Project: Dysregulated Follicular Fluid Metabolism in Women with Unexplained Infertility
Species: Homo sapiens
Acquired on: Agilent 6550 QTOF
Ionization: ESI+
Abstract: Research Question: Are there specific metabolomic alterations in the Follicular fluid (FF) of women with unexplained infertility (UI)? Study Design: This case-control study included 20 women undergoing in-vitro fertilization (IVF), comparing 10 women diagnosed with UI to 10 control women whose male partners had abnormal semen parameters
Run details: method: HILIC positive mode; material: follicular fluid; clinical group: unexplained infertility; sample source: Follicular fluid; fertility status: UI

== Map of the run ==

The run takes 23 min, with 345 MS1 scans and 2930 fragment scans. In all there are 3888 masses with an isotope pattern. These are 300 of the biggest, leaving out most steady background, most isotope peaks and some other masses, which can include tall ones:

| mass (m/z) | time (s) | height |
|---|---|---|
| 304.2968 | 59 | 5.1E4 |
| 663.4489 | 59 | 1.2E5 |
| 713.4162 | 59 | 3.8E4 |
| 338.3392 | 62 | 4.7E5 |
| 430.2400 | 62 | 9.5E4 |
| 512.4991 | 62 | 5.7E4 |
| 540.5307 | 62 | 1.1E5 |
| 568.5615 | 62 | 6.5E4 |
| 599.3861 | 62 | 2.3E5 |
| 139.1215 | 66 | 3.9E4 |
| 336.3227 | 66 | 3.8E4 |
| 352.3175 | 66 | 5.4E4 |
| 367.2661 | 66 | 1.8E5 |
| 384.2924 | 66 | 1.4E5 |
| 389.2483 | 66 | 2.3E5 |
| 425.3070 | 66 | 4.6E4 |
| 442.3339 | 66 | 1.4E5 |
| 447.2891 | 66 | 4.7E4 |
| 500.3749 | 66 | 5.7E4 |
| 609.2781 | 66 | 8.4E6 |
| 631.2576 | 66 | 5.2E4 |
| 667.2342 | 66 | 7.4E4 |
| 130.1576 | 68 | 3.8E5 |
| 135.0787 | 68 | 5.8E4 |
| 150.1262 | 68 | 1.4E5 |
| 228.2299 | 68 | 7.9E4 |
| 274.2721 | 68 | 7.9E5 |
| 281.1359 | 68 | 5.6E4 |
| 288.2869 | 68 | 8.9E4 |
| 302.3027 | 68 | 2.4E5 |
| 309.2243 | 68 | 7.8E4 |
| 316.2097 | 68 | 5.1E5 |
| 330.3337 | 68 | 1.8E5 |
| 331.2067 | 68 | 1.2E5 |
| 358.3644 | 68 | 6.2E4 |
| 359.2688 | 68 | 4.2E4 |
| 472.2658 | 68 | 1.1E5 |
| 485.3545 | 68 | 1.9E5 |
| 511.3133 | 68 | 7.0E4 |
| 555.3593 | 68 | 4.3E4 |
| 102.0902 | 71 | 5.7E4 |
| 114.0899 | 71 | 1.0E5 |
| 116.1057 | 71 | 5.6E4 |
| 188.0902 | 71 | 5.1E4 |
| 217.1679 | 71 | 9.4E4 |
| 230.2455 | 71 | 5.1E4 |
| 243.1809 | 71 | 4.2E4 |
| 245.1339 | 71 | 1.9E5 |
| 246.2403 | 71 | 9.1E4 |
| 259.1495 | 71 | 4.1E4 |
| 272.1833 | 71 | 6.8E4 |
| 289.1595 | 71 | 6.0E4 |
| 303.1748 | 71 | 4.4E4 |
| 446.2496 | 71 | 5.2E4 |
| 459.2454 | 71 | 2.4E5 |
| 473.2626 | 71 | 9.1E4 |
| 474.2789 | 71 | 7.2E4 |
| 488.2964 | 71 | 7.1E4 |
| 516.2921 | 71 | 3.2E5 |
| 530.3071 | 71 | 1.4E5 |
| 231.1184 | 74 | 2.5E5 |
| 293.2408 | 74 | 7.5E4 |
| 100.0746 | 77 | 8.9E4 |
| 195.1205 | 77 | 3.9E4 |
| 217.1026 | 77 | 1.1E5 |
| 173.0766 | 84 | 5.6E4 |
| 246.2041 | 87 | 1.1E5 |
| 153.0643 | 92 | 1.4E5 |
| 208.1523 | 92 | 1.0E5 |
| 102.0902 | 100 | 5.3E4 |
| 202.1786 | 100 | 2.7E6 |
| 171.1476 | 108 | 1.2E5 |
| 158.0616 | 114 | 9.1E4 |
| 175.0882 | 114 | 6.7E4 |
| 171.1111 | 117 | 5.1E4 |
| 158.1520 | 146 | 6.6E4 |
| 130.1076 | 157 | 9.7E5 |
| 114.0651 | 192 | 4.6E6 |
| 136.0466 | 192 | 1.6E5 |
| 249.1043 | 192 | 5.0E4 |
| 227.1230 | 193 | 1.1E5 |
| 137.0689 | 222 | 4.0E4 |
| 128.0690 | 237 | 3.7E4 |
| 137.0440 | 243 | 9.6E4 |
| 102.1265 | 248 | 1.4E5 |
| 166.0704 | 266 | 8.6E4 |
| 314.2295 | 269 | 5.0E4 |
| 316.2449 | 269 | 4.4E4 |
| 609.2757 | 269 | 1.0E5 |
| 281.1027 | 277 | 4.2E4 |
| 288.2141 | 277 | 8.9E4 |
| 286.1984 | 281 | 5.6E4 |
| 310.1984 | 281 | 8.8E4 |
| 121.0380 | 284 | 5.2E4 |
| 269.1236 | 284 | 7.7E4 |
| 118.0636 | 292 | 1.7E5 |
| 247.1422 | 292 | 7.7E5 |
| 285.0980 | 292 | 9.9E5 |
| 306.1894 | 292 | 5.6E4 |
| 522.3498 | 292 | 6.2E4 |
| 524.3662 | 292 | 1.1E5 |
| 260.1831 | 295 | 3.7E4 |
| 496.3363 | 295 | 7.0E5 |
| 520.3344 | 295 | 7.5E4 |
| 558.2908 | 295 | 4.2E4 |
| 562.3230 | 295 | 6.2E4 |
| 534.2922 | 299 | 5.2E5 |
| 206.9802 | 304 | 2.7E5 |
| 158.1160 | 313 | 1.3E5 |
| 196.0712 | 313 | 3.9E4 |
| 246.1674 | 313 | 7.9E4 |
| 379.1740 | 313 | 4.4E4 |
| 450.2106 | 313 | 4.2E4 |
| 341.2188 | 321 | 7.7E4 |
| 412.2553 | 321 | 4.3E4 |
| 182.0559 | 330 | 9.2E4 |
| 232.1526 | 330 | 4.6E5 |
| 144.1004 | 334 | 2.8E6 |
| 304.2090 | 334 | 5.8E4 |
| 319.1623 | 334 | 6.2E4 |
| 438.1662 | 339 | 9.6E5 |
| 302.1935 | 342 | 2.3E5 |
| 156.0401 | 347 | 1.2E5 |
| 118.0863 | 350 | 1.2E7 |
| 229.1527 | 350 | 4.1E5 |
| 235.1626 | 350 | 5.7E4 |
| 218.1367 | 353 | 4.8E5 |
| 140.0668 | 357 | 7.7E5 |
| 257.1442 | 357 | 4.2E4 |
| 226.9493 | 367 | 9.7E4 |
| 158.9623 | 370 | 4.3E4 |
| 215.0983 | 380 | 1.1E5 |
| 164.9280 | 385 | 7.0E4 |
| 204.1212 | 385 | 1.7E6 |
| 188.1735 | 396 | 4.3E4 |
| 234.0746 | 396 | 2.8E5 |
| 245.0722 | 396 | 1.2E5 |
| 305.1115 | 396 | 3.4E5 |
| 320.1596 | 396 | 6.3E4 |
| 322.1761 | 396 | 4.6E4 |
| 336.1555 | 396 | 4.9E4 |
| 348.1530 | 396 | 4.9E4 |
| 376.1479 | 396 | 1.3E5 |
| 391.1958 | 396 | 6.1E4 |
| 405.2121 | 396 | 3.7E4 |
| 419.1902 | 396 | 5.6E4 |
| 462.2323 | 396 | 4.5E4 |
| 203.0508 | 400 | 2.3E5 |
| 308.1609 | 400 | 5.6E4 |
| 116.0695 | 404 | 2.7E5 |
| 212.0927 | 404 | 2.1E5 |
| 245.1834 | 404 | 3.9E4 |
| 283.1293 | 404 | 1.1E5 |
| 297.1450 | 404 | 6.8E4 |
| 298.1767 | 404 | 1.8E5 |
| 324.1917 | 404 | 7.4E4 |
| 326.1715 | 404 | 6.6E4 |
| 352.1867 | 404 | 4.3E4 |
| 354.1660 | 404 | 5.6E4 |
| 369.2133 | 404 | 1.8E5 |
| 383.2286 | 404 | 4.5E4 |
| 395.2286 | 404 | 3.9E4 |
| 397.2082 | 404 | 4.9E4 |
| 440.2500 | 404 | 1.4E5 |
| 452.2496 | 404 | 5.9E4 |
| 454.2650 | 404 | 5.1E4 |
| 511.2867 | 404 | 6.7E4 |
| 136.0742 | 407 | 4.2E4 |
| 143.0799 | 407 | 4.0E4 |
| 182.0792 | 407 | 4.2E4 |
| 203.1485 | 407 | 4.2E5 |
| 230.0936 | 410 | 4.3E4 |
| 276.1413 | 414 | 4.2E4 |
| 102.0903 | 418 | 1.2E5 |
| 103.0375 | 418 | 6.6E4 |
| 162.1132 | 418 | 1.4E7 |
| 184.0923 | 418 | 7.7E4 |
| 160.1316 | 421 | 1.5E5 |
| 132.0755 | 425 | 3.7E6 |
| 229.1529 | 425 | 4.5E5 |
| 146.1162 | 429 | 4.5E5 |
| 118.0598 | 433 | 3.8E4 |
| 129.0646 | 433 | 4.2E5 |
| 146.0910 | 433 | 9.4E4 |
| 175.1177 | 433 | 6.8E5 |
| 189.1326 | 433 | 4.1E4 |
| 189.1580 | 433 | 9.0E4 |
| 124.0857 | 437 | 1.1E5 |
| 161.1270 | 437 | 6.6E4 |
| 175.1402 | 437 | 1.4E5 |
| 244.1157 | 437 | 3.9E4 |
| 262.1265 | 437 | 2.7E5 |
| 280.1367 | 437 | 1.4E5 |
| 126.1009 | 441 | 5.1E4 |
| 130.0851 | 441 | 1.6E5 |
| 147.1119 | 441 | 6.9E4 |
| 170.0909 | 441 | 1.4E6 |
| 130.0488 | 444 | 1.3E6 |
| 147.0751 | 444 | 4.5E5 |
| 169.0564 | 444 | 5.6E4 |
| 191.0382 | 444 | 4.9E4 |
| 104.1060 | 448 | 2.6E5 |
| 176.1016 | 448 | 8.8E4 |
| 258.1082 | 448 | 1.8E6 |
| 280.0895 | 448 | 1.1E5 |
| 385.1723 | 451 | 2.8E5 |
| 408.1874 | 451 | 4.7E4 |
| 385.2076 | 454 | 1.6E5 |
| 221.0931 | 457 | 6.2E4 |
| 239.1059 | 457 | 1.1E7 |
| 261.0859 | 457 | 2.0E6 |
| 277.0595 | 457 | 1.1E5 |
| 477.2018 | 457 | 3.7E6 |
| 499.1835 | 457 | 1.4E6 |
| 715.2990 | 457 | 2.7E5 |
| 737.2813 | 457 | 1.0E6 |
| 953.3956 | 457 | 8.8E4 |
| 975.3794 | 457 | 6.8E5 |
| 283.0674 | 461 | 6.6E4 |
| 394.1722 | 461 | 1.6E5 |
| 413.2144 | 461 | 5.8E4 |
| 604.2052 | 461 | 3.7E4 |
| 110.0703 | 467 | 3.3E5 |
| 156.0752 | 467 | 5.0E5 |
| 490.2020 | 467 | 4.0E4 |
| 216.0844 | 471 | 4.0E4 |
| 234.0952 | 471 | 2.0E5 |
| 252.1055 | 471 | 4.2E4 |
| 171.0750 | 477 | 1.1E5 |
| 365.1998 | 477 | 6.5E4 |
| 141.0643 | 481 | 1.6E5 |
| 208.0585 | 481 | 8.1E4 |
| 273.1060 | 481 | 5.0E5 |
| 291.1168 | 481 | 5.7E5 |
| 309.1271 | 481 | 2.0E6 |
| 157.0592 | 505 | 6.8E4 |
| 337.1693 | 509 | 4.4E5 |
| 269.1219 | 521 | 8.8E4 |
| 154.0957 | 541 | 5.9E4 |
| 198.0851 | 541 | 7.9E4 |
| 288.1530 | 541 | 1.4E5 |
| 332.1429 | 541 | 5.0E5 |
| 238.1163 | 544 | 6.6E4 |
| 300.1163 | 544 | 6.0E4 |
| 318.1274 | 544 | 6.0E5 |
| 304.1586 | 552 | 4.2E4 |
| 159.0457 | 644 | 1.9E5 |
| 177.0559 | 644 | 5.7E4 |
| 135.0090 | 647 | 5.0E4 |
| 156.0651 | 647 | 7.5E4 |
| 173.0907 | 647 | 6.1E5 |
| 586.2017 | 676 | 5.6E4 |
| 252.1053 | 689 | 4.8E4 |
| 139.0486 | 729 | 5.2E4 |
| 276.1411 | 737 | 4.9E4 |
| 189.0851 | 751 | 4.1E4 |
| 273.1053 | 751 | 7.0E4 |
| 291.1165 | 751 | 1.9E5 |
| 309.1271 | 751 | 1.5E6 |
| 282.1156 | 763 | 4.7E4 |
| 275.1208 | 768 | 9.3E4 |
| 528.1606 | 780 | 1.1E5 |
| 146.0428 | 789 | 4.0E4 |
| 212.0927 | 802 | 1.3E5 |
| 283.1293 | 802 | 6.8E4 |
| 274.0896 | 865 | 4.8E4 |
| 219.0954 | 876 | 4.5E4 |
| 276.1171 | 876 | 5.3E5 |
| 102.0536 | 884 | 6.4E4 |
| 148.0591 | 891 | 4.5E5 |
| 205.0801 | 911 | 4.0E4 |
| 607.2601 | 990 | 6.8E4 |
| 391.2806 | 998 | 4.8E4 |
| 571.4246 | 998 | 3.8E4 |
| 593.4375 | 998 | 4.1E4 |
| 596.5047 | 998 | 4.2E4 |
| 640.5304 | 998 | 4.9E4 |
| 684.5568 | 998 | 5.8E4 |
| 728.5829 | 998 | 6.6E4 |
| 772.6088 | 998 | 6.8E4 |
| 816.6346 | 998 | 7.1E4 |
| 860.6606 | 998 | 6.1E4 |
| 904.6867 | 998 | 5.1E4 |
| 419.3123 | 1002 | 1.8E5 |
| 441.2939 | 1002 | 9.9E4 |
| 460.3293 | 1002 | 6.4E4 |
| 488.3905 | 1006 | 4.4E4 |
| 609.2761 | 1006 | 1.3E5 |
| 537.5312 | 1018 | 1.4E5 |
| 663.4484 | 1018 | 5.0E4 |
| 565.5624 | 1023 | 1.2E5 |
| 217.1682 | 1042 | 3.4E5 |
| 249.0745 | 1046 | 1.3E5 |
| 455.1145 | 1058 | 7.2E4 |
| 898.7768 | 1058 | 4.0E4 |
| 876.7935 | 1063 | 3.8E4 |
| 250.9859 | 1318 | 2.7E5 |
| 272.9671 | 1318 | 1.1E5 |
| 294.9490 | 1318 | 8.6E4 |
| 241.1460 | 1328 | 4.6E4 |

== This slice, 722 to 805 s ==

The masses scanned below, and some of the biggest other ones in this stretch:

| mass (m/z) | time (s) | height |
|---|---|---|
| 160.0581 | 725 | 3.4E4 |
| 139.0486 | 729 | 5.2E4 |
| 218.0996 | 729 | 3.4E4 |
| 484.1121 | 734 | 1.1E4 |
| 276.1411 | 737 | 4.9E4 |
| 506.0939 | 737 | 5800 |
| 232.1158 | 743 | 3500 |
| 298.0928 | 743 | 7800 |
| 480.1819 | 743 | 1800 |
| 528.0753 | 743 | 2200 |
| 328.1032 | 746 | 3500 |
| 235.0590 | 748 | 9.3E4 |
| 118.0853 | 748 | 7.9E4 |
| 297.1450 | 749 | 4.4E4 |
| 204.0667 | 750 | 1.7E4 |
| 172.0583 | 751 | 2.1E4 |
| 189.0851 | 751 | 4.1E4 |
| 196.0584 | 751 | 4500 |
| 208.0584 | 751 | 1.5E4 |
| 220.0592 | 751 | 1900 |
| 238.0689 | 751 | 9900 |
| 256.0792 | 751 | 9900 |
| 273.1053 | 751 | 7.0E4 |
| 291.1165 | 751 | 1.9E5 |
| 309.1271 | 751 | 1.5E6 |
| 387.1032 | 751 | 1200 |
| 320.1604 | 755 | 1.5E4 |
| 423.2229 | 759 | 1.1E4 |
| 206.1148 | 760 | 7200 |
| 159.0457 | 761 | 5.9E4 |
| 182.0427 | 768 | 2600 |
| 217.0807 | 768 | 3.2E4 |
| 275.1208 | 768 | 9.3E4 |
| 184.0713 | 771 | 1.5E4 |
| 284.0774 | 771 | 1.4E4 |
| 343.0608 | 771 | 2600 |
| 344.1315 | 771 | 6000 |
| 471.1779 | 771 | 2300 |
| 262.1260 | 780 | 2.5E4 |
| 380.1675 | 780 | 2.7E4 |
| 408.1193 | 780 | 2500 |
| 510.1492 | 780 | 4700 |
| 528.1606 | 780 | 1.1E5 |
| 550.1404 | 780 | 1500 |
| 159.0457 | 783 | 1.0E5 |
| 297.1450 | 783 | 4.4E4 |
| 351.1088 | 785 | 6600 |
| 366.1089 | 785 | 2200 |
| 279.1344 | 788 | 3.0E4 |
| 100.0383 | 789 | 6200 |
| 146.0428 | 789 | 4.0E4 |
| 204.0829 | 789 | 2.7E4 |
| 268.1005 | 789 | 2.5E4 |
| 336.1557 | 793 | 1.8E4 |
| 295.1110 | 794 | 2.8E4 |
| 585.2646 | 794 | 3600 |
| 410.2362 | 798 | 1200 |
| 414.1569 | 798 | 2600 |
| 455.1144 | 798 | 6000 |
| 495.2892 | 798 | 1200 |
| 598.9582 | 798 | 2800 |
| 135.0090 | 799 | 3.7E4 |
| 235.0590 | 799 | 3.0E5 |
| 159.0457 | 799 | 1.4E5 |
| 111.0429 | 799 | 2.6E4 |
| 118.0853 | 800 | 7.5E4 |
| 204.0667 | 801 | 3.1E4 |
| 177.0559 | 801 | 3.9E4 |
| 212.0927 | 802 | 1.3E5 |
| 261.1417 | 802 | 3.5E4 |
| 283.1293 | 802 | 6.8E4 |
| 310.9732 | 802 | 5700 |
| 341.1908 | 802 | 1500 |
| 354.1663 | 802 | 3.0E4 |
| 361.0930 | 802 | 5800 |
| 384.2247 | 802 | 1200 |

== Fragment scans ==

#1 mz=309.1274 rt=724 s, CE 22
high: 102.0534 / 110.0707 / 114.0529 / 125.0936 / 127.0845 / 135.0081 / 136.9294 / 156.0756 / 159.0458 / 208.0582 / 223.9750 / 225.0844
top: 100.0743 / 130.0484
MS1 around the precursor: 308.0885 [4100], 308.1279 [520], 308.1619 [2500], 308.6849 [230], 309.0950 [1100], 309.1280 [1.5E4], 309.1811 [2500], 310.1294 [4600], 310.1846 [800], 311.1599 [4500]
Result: Best ion formula, uncertain: C11H21N2O8+. This spectrum alone may not be enough to confirm it.

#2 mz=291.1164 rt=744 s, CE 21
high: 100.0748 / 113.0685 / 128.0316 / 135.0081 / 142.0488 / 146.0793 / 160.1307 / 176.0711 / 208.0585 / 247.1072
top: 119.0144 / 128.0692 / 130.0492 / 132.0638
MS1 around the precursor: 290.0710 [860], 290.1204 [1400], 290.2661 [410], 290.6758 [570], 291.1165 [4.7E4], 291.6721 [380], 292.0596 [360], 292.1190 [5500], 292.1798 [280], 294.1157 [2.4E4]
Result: The ion is C11H19N2O7+. This ion alone may not settle the call.

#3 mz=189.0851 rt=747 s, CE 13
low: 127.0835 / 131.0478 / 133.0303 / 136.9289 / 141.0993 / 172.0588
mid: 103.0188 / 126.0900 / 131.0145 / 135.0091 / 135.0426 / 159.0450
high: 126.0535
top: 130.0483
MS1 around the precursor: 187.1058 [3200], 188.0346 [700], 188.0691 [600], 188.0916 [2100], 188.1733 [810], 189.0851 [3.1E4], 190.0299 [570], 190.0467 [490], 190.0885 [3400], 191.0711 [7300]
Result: Likely formula C7H12N2O4 ([M+H]+, ion C7H13N2O4+). (p = 0.82).
Possible structures for C7H12N2O4 [M+H]+ (probability):
  Aceglutamide, CC(=O)NC(CCC(N)=O)C(=O)O, p=25%
  other, p=75%
Peaks:
  126.0535: C6H8NO2+
  130.0483: C5H8NO3+

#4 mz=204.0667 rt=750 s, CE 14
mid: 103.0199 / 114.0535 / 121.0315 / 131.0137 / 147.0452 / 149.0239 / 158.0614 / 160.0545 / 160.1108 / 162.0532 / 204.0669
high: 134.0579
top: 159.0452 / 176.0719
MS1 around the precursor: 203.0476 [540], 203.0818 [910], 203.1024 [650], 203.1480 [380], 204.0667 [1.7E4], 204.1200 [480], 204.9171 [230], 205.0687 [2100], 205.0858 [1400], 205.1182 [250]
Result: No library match. Formula candidates: C8H14NO3S+ 0.70. Under C8H14NO3S+: fragment formulas: 176.0719 C7H14NO2S+, 159.0452 C7H11O2S+, 158.0614 C7H12NOS+, 121.0315 C4H9O2S+, 114.0535 C5H8NO2+, 103.0199 C4H7OS+. Losses from the precursor: CO to 176.0719, CH3NO to 159.0452, CH2O2 to 158.0614.

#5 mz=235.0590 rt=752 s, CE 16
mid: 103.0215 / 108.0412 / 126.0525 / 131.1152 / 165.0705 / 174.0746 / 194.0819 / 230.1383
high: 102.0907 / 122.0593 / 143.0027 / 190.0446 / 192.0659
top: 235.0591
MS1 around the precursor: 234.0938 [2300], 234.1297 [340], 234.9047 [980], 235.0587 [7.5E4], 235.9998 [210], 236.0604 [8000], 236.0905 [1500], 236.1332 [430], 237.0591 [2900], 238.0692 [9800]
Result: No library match. No formula scored well. Low-mass fragments fit 102.0907 C5H12NO+.

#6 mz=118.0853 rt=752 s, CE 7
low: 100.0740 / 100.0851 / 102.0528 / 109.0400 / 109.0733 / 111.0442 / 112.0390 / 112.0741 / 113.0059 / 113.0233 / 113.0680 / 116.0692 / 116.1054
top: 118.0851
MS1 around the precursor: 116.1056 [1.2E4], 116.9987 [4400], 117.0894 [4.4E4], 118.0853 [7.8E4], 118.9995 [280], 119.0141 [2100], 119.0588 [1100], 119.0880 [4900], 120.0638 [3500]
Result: Best ion formula, uncertain: C5H12NO2+.

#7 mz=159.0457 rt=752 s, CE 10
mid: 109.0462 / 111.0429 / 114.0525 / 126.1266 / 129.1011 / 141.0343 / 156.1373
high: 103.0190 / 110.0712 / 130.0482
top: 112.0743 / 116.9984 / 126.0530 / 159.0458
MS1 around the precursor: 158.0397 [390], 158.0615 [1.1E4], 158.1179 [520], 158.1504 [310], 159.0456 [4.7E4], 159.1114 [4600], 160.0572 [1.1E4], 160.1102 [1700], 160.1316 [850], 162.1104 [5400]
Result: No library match. No formula scored well. Losses from the precursor: H2O to 141.0343, C3H6 to 116.9984, CH4S to 111.0429.

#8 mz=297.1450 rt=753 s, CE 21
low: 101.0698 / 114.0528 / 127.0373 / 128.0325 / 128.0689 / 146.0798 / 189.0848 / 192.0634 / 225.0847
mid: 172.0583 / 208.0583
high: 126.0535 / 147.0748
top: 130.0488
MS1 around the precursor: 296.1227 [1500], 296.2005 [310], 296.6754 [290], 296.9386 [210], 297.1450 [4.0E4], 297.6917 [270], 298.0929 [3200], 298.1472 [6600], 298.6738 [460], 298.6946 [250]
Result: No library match. No formula scored well. Low-mass fragments fit 147.0748 C5H11N2O3+, 130.0488 C5H8NO3+.

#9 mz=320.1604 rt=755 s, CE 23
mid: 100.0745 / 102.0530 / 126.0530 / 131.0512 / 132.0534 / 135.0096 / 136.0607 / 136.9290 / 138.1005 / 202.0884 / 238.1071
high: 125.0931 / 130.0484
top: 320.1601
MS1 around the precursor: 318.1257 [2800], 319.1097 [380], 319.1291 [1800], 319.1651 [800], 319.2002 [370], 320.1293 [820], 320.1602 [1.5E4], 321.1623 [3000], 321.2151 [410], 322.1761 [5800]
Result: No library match. No formula scored well. Low-mass fragments fit 138.1005 C7H12N3+, 130.0484 C5H8NO3+.

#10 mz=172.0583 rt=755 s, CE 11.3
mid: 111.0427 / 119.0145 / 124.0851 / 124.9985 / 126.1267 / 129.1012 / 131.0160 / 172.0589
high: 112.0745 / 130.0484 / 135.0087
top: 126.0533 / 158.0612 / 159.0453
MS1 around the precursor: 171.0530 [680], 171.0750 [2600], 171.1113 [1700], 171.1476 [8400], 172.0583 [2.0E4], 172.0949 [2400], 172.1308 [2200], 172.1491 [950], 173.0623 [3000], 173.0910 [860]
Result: Appears at about the same time as scan 3, and the two masses fit one molecule, C7H12N2O4, as [M+H]+ there and [M+H-NH3]+ here. So this ion is probably C7H10NO4+.

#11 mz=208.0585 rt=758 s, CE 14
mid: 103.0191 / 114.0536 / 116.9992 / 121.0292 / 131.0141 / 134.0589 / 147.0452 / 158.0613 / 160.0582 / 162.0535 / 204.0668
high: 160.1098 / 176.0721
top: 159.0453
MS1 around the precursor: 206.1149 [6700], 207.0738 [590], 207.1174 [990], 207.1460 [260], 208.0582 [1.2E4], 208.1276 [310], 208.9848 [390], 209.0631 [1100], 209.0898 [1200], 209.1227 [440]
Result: This mass peaks at the same time as that of scan 1, whose fragments include this mass, so it may be a piece broken off in the ion source. From this scan alone: The ion is C10H10NO4+. Possibly formed in the source.

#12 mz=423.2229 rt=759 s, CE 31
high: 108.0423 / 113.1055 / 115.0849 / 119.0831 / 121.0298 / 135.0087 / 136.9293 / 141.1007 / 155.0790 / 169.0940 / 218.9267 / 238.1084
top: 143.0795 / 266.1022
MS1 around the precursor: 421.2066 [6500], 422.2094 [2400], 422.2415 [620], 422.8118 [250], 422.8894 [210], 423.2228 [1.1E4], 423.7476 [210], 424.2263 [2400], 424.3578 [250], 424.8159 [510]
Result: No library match. No formula scored well. Low-mass fragments fit 143.0795 C6H11N2O2+, 115.0849 C5H11N2O+, 113.1055 C6H13N2+.

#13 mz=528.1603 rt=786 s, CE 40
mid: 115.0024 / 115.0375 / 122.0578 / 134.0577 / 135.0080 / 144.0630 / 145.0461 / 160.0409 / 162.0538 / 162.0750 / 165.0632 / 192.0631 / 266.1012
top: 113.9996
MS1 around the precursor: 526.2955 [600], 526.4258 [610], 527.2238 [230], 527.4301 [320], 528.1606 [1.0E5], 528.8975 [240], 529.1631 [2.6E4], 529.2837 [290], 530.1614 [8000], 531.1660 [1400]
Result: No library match. No formula scored well. Low-mass fragments fit 115.0375 C5H7O3+.

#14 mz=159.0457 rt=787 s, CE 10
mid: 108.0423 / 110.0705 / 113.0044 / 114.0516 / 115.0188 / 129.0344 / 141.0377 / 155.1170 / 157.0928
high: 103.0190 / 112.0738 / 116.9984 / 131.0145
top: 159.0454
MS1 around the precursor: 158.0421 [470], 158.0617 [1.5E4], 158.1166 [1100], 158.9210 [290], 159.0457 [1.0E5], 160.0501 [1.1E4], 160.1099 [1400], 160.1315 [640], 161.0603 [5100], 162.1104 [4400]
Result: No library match. No formula scored well. Losses from the precursor: C2H4 to 131.0145, CH2O to 129.0344, C3H6 to 116.9984, C2H6O to 113.0044.

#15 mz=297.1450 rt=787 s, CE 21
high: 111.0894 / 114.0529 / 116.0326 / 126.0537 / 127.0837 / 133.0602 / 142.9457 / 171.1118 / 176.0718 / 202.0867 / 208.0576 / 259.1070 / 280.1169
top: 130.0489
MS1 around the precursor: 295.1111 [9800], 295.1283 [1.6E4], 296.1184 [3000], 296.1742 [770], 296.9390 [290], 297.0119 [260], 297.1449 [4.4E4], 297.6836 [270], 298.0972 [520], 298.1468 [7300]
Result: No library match. Formula candidates: C11H25N2O5S+ 0.27. Low-mass fragments fit 130.0489 C5H8NO3+.

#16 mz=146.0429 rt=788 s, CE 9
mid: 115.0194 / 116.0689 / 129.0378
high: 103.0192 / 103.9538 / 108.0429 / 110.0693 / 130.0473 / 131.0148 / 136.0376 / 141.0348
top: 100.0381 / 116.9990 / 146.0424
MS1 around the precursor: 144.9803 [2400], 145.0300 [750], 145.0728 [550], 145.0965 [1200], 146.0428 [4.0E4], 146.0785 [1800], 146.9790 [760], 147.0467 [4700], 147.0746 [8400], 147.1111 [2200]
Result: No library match. No formula scored well. Losses from the precursor: CH2O2 to 100.0381. Low-mass fragments fit 100.0381 C4H6NO2+.

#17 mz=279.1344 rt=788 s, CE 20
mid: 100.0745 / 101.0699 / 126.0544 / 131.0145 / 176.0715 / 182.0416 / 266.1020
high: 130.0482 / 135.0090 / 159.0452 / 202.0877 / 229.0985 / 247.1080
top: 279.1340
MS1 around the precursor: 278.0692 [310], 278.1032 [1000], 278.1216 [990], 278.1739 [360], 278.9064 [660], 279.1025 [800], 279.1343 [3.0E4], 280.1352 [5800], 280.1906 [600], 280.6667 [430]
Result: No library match. Formula candidates: C11H23N2O4S+ 0.69. If right, neutral C11H22N2O4S, [M+H]+. Under C11H23N2O4S+: peaks explained: 247.1080 C10H19N2O3S+, 229.0985 C10H17N2O2S+, 202.0877 C9H16NO2S+, 176.0715 C7H14NO2S+, 159.0452 C7H11O2S+, 131.0145 C5H7O2S+, 130.0482 C5H8NO3+, 126.0544 C6H8NO2+, 101.0699 C4H9N2O+, 100.0745 C5H10NO+. Losses from the precursor: CH4O to 247.1080.

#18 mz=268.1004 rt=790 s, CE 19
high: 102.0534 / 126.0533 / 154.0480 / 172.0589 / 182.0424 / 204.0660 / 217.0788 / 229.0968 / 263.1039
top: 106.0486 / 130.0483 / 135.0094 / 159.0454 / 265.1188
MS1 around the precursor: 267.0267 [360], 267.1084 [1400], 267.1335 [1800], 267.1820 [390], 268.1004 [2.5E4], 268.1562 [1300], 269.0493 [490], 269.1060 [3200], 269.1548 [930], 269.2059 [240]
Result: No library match. No formula scored well. Losses from the precursor: C6H10O5 to 106.0486. Low-mass fragments fit 130.0483 C5H8NO3+, 106.0486 C3H8NO3+, 102.0534 C4H8NO2+.

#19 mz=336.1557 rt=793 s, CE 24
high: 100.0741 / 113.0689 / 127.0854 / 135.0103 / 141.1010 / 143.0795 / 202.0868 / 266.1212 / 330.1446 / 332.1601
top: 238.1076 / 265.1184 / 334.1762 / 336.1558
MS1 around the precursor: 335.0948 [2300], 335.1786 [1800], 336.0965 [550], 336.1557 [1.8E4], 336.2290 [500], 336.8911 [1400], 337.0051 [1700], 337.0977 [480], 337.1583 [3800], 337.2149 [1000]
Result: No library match. No formula scored well. Low-mass fragments fit 143.0795 C6H11N2O2+.

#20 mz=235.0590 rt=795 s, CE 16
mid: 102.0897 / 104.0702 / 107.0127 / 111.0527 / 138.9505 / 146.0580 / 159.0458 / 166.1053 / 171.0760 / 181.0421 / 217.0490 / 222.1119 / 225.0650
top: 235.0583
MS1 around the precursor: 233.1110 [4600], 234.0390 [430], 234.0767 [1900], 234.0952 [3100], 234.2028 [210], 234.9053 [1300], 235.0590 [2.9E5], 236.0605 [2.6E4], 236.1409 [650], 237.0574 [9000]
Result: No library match. No formula scored well. Losses from the precursor: H2O to 217.0490. Low-mass fragments fit 104.0702 C4H10NO2+.

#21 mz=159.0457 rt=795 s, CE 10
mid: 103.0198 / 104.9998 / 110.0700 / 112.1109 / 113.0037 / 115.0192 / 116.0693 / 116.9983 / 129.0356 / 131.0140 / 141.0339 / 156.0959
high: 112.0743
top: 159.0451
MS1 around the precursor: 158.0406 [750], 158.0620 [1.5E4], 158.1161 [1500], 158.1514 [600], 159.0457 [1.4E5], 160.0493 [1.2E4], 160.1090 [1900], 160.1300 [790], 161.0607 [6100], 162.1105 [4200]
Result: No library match. No formula scored well. Losses from the precursor: C2H4 to 131.0140, CH2O to 129.0356, C3H6 to 116.9983, C2H6O to 113.0037. Low-mass fragments fit 110.0700 C5H8N3+. Often a marker: 110.0700 (histidine immonium); isomers are possible.

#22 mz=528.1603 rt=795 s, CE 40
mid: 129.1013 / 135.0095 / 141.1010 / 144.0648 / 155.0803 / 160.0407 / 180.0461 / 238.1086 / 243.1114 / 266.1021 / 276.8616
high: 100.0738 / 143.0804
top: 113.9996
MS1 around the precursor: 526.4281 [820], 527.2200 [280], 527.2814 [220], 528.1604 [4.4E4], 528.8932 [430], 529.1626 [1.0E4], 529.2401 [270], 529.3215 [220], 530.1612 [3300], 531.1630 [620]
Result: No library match. No formula scored well. Low-mass fragments fit 144.0648 C6H10NO3+, 143.0804 C6H11N2O2+, 129.1013 C6H13N2O+.

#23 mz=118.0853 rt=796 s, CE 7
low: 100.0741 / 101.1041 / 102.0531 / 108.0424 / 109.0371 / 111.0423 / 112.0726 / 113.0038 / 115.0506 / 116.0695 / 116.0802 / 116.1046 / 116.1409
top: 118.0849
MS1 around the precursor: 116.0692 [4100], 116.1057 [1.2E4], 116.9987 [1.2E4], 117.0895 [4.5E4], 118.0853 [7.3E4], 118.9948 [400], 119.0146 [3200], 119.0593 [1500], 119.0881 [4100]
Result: Best ion formula, uncertain: C5H12NO2+.

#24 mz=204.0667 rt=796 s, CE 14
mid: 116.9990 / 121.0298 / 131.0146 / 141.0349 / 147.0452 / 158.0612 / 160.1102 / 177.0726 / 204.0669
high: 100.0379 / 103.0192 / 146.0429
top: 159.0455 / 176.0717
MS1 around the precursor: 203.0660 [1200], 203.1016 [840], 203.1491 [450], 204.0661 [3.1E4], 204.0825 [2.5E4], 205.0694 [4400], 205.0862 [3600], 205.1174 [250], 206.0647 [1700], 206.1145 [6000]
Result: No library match. No formula scored well. Losses from the precursor: CO to 176.0717, CH3NO to 159.0455, CH2O2 to 158.0612. Low-mass fragments fit 100.0379 C4H6NO2+.

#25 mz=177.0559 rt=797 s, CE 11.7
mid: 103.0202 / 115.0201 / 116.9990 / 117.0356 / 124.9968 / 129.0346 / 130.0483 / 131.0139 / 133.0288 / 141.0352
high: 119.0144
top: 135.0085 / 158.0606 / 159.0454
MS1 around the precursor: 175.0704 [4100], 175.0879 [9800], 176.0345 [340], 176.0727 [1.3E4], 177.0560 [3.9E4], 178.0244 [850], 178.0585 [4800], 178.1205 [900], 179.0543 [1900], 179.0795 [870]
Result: Likely iron adduct ion: FeC6H17O2+. This scan alone may not settle the call. (p = 0.83)

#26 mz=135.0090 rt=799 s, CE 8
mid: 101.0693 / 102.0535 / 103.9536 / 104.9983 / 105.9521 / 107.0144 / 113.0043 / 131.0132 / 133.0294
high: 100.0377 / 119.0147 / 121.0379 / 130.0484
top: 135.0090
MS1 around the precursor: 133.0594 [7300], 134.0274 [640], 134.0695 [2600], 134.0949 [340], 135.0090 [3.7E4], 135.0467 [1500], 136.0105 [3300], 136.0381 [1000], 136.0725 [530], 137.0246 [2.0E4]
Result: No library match. No formula scored well. Losses from the precursor: CO to 107.0144, CH2O to 104.9983.

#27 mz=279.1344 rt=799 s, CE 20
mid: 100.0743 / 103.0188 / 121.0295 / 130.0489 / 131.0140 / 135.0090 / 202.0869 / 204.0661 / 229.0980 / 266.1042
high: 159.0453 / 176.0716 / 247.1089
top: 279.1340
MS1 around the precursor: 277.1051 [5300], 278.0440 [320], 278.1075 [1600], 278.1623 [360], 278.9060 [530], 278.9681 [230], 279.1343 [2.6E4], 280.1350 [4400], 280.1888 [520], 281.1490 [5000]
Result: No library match. No formula scored well. Losses from the precursor: CH4O to 247.1089. Low-mass fragments fit 130.0489 C5H8NO3+.

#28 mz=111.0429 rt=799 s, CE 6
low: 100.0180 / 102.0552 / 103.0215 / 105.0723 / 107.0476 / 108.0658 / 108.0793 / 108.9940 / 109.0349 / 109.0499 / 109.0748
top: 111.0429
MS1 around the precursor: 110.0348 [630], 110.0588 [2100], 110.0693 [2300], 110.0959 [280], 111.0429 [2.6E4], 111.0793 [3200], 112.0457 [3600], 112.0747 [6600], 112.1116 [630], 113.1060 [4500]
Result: Best ion formula, uncertain: C6H7O2+. Possibly formed in the source.

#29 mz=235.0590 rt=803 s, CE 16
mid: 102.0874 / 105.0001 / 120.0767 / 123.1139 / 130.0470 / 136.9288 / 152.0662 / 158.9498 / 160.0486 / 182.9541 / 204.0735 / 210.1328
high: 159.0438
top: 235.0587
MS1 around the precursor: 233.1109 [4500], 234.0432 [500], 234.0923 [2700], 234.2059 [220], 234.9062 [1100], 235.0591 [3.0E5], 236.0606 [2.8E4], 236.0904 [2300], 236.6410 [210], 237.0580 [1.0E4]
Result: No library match. No formula scored well.

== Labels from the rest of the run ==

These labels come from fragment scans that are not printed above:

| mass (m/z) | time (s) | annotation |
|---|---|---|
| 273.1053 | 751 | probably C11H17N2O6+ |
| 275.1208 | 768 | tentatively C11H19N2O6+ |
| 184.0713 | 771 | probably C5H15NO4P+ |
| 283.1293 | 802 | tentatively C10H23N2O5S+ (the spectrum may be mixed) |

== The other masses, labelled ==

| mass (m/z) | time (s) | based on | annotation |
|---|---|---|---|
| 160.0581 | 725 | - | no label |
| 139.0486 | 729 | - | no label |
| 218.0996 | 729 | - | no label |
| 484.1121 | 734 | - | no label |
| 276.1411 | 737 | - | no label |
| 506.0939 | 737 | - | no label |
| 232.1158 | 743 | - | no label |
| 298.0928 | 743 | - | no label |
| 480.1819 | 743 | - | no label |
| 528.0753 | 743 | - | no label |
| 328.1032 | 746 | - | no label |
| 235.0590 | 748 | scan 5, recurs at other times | no label (perhaps background, or a peak's tail) |
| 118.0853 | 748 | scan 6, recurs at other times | tentatively C5H12NO2+ (perhaps background, or a peak's tail) |
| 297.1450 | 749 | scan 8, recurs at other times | no label (perhaps background, or a peak's tail) |
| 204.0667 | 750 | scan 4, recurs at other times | no label (perhaps background, or a peak's tail) |
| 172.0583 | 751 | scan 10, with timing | probably [M+H-NH3]+ of the molecule that gives 189.0851 (C7H12N2O4) |
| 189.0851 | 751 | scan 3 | probably C7H12N2O4 [M+H]+ |
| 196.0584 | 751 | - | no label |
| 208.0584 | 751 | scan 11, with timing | C10H10NO4+, probably an in-source fragment of the molecule that gives 309.1271 (tentatively C11H21N2O8+) |
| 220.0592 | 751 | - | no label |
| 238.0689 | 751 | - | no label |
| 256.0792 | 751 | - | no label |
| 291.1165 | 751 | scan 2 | probably C11H19N2O7+ |
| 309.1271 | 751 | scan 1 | tentatively C11H21N2O8+ |
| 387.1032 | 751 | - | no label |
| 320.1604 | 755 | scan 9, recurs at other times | no label (perhaps background, or a peak's tail) |
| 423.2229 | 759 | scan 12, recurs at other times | no label (perhaps background, or a peak's tail) |
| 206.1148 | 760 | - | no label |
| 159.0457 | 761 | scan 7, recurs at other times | no label (perhaps background, or a peak's tail) |
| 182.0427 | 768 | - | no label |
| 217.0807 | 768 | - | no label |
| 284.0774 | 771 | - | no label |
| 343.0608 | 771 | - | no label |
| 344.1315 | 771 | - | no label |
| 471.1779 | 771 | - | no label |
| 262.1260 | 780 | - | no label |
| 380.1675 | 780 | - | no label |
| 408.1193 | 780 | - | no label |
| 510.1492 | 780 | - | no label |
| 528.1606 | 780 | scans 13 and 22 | no label |
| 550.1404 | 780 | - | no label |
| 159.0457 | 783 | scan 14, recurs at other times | no label (perhaps background, or a peak's tail) |
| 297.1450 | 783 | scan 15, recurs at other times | no label (perhaps background, or a peak's tail) |
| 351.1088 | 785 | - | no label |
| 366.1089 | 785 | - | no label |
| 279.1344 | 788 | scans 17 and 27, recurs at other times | no label (perhaps background, or a peak's tail) |
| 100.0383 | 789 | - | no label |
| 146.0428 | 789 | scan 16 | no label |
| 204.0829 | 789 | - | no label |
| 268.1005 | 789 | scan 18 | no label |
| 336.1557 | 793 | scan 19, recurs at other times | no label (perhaps background, or a peak's tail) |
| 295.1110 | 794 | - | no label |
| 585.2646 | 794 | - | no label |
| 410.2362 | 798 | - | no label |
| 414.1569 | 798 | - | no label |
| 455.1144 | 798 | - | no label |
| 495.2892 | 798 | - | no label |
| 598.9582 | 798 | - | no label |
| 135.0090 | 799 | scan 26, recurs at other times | no label (perhaps background, or a peak's tail) |
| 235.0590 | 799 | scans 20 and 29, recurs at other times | no label (perhaps background, or a peak's tail) |
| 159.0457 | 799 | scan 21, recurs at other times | no label (perhaps background, or a peak's tail) |
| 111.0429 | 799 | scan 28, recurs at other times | tentatively C6H7O2+ (perhaps background, or a peak's tail) |
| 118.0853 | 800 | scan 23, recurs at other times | tentatively C5H12NO2+ (perhaps background, or a peak's tail) |
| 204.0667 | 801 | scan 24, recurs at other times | no label (perhaps background, or a peak's tail) |
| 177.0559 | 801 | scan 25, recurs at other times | probably an iron adduct ion (perhaps background, or a peak's tail) |
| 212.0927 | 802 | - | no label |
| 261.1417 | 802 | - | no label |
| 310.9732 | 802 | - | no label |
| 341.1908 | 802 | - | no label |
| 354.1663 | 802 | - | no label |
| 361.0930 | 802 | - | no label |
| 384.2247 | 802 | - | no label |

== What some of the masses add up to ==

- At 751 s, 2 masses probably come from one molecule, C7H12N2O4: 189.0851 [M+H]+ and 172.0583 [M+H-NH3]+.